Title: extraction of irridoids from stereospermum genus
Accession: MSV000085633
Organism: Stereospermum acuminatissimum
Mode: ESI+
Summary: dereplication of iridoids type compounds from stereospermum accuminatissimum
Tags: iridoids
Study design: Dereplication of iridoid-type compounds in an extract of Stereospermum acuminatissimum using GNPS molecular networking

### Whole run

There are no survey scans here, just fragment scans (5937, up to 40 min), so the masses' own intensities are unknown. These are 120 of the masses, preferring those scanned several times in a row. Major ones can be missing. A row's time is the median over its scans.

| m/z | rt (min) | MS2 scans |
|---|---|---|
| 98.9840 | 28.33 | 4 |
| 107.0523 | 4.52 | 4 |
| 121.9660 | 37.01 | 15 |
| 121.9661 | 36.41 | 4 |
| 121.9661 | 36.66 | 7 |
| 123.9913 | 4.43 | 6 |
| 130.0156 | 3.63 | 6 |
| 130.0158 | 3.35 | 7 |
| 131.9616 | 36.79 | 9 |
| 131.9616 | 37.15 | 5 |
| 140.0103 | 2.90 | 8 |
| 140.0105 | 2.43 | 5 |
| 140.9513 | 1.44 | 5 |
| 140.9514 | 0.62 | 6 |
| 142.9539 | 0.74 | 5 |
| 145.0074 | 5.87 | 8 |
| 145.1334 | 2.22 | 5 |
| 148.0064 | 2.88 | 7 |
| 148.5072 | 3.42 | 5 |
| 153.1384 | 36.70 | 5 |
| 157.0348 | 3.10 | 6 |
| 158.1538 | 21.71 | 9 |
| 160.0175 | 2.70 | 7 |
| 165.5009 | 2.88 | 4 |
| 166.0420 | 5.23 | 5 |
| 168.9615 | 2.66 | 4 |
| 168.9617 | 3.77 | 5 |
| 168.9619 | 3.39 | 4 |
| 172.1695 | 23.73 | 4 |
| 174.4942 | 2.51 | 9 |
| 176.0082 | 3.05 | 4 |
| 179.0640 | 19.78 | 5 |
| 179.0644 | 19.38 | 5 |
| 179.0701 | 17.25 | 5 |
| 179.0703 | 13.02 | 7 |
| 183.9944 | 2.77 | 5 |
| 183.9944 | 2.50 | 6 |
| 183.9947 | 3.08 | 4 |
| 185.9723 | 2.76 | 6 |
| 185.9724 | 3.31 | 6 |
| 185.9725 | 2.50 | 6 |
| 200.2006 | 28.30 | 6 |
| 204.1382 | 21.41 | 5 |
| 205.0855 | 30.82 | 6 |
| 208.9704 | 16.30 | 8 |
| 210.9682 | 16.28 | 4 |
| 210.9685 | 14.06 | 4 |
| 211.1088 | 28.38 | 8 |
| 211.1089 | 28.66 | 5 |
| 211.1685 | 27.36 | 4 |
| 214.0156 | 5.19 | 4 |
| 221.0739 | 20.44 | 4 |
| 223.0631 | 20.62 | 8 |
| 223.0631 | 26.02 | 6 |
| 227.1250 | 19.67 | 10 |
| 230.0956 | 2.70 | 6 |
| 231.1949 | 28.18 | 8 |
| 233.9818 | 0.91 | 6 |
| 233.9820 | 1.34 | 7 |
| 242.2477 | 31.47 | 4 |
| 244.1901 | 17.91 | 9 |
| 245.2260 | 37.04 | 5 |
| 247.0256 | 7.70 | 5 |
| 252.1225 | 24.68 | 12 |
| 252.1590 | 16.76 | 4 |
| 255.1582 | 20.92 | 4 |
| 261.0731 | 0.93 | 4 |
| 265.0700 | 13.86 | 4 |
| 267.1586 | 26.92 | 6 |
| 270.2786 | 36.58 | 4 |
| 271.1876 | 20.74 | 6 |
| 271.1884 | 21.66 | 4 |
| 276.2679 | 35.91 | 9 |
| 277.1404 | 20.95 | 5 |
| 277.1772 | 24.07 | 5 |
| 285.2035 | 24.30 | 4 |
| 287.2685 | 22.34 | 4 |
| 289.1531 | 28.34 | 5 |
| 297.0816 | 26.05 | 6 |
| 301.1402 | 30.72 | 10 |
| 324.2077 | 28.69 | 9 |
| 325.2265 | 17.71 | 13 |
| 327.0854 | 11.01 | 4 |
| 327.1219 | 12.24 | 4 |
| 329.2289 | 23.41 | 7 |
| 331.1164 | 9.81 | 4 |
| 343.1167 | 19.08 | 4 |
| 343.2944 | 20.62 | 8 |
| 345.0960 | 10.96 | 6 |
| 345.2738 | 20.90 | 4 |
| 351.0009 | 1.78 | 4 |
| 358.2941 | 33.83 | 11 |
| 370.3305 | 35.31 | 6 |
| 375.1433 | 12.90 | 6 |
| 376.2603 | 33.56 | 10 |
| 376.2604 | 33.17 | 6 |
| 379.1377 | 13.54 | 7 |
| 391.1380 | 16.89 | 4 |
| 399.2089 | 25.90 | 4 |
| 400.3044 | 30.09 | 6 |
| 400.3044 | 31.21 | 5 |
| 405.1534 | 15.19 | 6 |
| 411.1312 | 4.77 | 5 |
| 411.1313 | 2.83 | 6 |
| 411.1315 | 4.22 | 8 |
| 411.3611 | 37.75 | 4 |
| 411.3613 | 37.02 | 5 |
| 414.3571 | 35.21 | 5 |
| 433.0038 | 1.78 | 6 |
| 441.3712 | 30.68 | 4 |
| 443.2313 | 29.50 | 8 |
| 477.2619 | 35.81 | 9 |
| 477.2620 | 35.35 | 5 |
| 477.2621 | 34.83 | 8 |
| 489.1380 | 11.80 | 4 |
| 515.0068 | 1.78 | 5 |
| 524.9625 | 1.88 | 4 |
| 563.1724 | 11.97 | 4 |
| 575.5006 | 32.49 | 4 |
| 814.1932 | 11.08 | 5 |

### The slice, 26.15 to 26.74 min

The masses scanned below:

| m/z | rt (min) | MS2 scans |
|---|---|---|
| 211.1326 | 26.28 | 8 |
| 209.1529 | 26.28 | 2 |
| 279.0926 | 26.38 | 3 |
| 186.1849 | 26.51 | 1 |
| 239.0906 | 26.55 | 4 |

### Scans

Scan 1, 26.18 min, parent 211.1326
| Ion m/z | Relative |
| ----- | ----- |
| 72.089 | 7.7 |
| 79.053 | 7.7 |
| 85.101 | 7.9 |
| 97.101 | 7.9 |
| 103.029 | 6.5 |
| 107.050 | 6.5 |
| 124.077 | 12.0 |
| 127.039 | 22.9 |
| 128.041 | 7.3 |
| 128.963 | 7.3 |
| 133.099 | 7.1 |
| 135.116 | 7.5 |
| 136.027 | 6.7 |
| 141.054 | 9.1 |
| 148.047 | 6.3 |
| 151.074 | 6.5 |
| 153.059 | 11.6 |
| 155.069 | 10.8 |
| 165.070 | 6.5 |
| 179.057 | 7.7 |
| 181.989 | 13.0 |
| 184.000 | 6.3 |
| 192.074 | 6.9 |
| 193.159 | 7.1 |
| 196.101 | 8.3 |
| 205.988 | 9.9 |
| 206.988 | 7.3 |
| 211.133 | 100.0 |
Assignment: Ion formula probably C12H19O3+.

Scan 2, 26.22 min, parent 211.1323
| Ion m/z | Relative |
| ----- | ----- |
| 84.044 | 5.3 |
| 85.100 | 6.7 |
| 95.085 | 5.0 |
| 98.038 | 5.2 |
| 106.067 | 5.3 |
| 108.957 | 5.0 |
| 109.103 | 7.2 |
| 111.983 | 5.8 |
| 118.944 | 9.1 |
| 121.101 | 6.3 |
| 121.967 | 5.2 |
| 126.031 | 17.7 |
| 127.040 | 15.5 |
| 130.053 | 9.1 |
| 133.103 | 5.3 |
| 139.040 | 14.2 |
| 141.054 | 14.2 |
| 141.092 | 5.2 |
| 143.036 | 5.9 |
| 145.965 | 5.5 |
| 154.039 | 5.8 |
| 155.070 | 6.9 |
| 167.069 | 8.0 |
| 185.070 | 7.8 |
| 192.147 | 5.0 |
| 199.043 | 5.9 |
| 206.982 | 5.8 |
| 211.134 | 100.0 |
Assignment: The ion is C12H19O3+.

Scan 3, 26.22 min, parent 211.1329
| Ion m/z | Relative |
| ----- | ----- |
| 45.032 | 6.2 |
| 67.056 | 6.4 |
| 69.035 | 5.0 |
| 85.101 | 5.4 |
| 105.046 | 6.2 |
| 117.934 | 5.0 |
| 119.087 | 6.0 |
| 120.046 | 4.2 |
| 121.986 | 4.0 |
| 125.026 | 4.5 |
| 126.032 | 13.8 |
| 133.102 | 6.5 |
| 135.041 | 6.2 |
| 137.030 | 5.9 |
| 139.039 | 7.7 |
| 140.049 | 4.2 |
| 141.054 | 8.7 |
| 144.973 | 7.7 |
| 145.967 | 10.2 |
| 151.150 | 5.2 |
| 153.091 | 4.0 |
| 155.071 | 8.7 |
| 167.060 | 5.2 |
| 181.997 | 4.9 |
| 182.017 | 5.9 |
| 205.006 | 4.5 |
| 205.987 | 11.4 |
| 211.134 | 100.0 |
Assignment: The ion is C12H19O3+. A better scan would help confirm this.

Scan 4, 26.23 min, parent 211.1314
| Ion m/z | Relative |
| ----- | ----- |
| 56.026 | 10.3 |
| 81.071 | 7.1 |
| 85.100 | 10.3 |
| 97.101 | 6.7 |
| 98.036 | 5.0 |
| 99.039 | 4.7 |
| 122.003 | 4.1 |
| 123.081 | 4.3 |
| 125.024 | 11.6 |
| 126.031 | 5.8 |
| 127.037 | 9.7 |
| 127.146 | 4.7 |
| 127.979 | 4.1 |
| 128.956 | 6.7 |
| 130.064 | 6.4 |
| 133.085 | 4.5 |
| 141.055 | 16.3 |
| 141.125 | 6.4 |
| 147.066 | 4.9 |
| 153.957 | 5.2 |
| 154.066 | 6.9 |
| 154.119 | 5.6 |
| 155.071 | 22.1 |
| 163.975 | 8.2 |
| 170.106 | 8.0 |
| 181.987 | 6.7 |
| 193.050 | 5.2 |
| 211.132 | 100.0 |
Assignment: The ion is C12H19O3+. A better scan would help confirm this.

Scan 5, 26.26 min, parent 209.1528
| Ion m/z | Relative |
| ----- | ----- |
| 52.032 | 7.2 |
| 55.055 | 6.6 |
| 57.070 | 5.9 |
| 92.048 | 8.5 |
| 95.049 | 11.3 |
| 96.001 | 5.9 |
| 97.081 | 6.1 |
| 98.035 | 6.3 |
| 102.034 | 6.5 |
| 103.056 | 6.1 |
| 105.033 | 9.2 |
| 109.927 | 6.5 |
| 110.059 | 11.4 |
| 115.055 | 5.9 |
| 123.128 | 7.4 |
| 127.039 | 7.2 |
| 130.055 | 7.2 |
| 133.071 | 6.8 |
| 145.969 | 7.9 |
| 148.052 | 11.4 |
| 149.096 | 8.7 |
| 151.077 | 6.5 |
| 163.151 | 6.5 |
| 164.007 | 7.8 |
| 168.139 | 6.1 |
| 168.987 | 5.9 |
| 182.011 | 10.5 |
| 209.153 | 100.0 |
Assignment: Ion formula probably C13H21O2+.

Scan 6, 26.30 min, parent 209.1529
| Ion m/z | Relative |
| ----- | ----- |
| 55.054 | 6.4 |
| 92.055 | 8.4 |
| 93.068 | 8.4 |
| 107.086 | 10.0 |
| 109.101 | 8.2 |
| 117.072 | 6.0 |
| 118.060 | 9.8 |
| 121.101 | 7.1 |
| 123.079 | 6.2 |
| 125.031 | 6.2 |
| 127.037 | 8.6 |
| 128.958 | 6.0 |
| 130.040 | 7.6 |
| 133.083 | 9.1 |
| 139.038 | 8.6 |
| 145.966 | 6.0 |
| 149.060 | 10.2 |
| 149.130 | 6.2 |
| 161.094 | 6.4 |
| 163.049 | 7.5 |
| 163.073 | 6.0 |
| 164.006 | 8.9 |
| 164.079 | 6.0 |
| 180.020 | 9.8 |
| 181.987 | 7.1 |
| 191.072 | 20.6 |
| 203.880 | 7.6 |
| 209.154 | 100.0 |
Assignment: Ion formula probably C13H21O2+.

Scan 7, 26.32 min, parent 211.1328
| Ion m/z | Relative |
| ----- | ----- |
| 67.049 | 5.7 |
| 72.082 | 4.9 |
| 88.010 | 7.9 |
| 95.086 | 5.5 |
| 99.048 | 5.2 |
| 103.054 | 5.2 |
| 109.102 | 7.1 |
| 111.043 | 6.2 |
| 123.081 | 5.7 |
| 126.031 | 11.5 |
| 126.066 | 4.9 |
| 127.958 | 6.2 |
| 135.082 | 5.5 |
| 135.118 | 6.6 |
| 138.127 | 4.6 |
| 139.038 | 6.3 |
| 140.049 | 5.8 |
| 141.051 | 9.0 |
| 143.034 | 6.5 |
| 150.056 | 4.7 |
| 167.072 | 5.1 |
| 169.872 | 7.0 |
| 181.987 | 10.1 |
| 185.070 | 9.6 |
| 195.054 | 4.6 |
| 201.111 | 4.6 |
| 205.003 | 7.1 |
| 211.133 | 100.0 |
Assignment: The ion is C12H19O3+. A better scan would help confirm this.

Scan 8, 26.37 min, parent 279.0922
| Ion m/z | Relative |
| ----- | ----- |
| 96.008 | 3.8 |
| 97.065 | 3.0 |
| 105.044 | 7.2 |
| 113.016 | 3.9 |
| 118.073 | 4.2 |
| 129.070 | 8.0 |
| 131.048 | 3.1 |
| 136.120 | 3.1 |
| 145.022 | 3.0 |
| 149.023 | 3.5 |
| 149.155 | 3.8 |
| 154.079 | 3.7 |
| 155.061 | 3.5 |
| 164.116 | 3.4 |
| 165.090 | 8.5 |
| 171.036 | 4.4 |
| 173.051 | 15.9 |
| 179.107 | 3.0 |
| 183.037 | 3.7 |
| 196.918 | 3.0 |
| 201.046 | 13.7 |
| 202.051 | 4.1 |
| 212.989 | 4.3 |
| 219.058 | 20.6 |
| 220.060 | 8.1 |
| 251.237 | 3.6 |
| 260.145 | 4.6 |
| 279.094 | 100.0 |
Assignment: Precursor loses C6H6 to 201.046. Fragments with one fitting formula: 96.008 C4H2NO2+.

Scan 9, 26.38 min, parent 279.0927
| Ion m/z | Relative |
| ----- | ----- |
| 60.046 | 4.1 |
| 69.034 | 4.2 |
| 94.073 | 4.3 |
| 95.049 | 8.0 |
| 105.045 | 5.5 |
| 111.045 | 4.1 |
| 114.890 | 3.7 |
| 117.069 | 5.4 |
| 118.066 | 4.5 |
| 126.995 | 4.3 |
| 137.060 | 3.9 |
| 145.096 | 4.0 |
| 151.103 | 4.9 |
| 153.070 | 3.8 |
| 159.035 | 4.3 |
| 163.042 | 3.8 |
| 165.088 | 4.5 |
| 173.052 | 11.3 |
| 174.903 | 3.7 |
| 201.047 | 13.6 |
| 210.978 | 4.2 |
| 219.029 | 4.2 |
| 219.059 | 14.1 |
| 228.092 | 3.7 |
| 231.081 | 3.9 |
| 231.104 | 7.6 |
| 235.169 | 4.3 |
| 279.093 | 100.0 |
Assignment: Ion formula probably C18H16OP+.

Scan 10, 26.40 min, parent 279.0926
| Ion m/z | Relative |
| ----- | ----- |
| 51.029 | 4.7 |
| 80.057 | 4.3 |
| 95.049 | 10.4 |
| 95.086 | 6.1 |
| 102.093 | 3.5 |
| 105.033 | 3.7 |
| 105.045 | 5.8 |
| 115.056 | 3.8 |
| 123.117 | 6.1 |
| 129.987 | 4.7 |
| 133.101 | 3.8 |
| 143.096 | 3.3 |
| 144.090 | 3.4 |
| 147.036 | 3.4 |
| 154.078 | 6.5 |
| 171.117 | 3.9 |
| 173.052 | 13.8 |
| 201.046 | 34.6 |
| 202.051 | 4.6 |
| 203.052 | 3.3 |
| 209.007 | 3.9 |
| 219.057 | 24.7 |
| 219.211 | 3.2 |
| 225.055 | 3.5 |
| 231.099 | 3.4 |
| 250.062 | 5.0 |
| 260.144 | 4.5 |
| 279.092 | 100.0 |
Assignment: [M+H]+ of C18H15OP; best candidate, uncertain: Triphenylphosphine oxide, O=P(c1ccccc1)(c1ccccc1)c1ccccc1.

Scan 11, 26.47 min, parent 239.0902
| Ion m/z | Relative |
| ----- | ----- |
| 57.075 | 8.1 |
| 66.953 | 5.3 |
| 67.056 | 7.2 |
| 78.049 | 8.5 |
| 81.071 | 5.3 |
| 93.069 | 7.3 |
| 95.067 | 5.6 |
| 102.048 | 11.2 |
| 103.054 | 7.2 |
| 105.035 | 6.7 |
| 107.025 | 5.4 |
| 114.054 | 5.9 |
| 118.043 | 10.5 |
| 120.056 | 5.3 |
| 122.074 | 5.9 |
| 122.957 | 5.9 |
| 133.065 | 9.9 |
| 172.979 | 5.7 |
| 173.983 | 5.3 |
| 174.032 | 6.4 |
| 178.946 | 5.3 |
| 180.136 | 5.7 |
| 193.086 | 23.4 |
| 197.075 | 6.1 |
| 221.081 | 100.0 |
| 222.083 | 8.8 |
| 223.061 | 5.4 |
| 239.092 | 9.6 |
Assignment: The ion is C12H15O5+.
Peak formulas, by exact mass:
239.092 = C12H15O5+ precursor
223.061 = C11H11O5+ loss of CH4
221.081 = C12H13O4+ loss of H2O
193.086 = C11H13O3+ loss of CH2O2
133.065 = C9H9O+
103.054 = C8H7+
93.069 = C7H9+
81.071 = C6H9+

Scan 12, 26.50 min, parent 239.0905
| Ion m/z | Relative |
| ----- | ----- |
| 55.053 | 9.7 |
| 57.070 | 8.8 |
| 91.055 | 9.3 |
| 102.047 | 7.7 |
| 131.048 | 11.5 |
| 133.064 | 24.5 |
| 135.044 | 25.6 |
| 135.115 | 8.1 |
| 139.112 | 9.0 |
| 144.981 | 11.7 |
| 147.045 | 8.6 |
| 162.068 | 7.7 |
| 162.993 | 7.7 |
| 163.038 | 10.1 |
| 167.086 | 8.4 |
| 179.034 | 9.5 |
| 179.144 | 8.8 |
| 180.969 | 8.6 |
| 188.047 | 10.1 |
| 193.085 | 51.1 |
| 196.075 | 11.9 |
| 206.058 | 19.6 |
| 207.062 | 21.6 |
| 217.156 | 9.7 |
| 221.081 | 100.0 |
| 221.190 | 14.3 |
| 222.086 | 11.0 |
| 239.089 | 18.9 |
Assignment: The ion is C12H15O5+.
Peak formulas, by exact mass:
239.089 = C12H15O5+ precursor
221.081 = C12H13O4+ loss of H2O
206.058 = C11H10O4+•
188.047 = C11H8O3+•
179.034 = C9H7O4+ loss of C3H8O
163.038 = C9H7O3+ loss of C3H8O2
147.045 = C9H7O2+ loss of C3H8O3
139.112 = C9H15O+ loss of C3O4
135.044 = C8H7O2+
133.064 = C9H9O+
91.055 = C7H7+
57.070 = C4H9+
55.053 = C4H7+

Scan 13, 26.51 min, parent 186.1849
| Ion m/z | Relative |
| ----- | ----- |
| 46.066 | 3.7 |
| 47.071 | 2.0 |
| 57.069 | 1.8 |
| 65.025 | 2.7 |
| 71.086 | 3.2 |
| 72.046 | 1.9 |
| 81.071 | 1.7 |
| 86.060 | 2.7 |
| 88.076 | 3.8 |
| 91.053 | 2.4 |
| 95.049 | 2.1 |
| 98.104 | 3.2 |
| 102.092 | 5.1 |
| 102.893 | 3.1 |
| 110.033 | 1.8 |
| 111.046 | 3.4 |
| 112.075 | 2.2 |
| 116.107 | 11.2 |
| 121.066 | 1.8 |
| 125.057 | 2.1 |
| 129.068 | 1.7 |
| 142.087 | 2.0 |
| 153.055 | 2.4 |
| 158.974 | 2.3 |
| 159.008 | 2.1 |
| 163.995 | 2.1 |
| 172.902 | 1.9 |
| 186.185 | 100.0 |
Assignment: C11H24NO+; most likely C11H23NO as [M+H]+. No structure assigned.

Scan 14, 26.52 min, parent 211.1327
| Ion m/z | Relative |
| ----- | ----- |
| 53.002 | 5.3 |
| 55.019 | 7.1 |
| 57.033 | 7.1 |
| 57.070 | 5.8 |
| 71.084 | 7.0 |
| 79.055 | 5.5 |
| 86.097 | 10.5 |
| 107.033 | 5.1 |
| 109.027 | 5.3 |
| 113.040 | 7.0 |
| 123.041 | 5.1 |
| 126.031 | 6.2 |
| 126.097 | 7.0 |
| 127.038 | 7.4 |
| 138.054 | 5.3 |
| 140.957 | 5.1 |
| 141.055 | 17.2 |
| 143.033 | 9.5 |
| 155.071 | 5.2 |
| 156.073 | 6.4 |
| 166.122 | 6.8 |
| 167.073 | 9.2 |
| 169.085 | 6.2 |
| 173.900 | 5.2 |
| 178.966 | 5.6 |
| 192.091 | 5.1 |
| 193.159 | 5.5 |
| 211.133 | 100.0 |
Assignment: Precursor loses C4H8 to 155.071. Fragments with one fitting formula: 141.055 C7H9O3+, 86.097 C5H12N+, 79.055 C6H7+, 57.070 C4H9+. Possible markers: 86.097 (leucine or isoleucine immonium).

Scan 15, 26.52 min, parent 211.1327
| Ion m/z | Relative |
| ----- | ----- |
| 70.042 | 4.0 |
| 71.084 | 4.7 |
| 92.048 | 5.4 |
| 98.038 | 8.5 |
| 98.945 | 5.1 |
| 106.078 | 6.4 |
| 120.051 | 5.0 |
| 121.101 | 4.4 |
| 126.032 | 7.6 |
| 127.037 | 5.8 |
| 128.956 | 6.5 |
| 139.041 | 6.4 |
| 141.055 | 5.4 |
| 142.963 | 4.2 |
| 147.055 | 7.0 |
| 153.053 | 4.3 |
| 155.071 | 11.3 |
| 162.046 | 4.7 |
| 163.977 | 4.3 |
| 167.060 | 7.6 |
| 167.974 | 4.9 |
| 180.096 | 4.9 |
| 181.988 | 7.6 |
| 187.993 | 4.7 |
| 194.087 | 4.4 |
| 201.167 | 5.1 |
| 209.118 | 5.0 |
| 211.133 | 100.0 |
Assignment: Ion formula probably C12H19O3+. A better scan would help confirm this.

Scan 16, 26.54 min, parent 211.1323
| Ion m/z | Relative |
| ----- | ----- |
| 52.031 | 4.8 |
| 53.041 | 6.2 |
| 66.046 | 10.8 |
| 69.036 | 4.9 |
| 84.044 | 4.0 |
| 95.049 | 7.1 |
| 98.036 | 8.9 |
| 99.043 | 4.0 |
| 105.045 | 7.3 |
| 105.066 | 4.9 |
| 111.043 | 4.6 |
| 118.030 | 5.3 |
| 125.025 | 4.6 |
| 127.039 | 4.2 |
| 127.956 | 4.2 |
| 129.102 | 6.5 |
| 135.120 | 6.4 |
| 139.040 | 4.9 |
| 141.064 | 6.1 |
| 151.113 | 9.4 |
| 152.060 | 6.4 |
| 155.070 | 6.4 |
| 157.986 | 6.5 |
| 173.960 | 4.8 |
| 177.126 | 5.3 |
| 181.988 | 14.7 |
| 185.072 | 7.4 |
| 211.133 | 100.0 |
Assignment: Precursor loses C4H8 to 155.070, C3H9N to 152.060. Fragments with one fitting formula: 155.070 C8H11O3+, 127.039 C6H7O3+, 95.049 C6H7O+.

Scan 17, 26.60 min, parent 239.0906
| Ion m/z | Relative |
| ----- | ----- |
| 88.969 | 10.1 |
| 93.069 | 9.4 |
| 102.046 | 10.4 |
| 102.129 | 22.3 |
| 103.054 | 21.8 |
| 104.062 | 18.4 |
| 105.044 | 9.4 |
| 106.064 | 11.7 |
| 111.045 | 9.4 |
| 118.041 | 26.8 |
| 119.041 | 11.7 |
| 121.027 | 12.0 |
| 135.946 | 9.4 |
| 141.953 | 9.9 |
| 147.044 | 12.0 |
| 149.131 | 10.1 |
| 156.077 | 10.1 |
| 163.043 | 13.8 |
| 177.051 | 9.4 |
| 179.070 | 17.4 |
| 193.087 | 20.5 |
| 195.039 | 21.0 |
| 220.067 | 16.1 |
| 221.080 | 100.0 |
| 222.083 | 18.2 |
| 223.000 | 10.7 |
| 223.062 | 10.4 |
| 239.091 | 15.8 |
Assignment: The ion is C12H15O5+.
Ranked candidates for C12H14O5 [M+H]+:
3,4,5-Trimethoxycinnamic acid, COc1cc(C=CC(=O)O)cc(OC)c1OC: 9%
Radicinol, CC=Cc1cc2c(c(=O)o1)C(O)C(O)C(C)O2: 4%
not listed: 87%
Peak formulas, by exact mass:
239.091 = C12H15O5+ precursor
221.080 = C12H13O4+ loss of H2O
193.087 = C11H13O3+ loss of CH2O2
179.070 = C10H11O3+ loss of C2H4O2
147.044 = C9H7O2+ loss of C3H8O3
118.041 = C8H6O+•
111.045 = C6H7O2+
104.062 = C8H8+•
103.054 = C8H7+
102.046 = C8H6+•
93.069 = C7H9+

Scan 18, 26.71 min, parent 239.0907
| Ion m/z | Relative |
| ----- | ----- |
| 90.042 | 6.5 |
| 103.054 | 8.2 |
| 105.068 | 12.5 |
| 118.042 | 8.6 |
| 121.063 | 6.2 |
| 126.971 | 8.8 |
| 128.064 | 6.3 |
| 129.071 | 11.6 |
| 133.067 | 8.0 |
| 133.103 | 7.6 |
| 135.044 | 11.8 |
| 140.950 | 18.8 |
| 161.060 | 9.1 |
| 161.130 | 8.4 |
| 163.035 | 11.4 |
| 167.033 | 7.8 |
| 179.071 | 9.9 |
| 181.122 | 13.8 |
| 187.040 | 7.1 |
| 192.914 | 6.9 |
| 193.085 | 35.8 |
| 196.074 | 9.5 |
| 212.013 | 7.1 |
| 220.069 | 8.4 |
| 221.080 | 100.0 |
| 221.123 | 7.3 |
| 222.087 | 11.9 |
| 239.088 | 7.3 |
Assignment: The ion is C12H15O5+.
Peak formulas, by exact mass:
221.080 = C12H13O4+ loss of H2O
193.085 = C11H13O3+ loss of CH2O2
187.040 = C11H7O3+
179.071 = C10H11O3+ loss of C2H4O2
167.033 = C8H7O4+ loss of C4H8O
161.060 = C10H9O2+ loss of C2H6O3
135.044 = C8H7O2+
103.054 = C8H7+

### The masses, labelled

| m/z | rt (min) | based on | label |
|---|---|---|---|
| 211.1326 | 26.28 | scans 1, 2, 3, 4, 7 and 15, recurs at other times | tentatively C12H19O3+ (perhaps background, or a peak's tail) |
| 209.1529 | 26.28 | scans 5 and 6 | tentatively C13H21O2+ |
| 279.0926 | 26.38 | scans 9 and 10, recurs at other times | tentatively Triphenylphosphine oxide, C18H15OP [M+H]+, usually a lab contaminant (perhaps background, or a peak's tail) |
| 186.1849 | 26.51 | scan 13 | probably C11H23NO [M+H]+ |
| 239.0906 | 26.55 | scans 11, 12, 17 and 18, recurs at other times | C12H15O5+ (perhaps background, or a peak's tail) |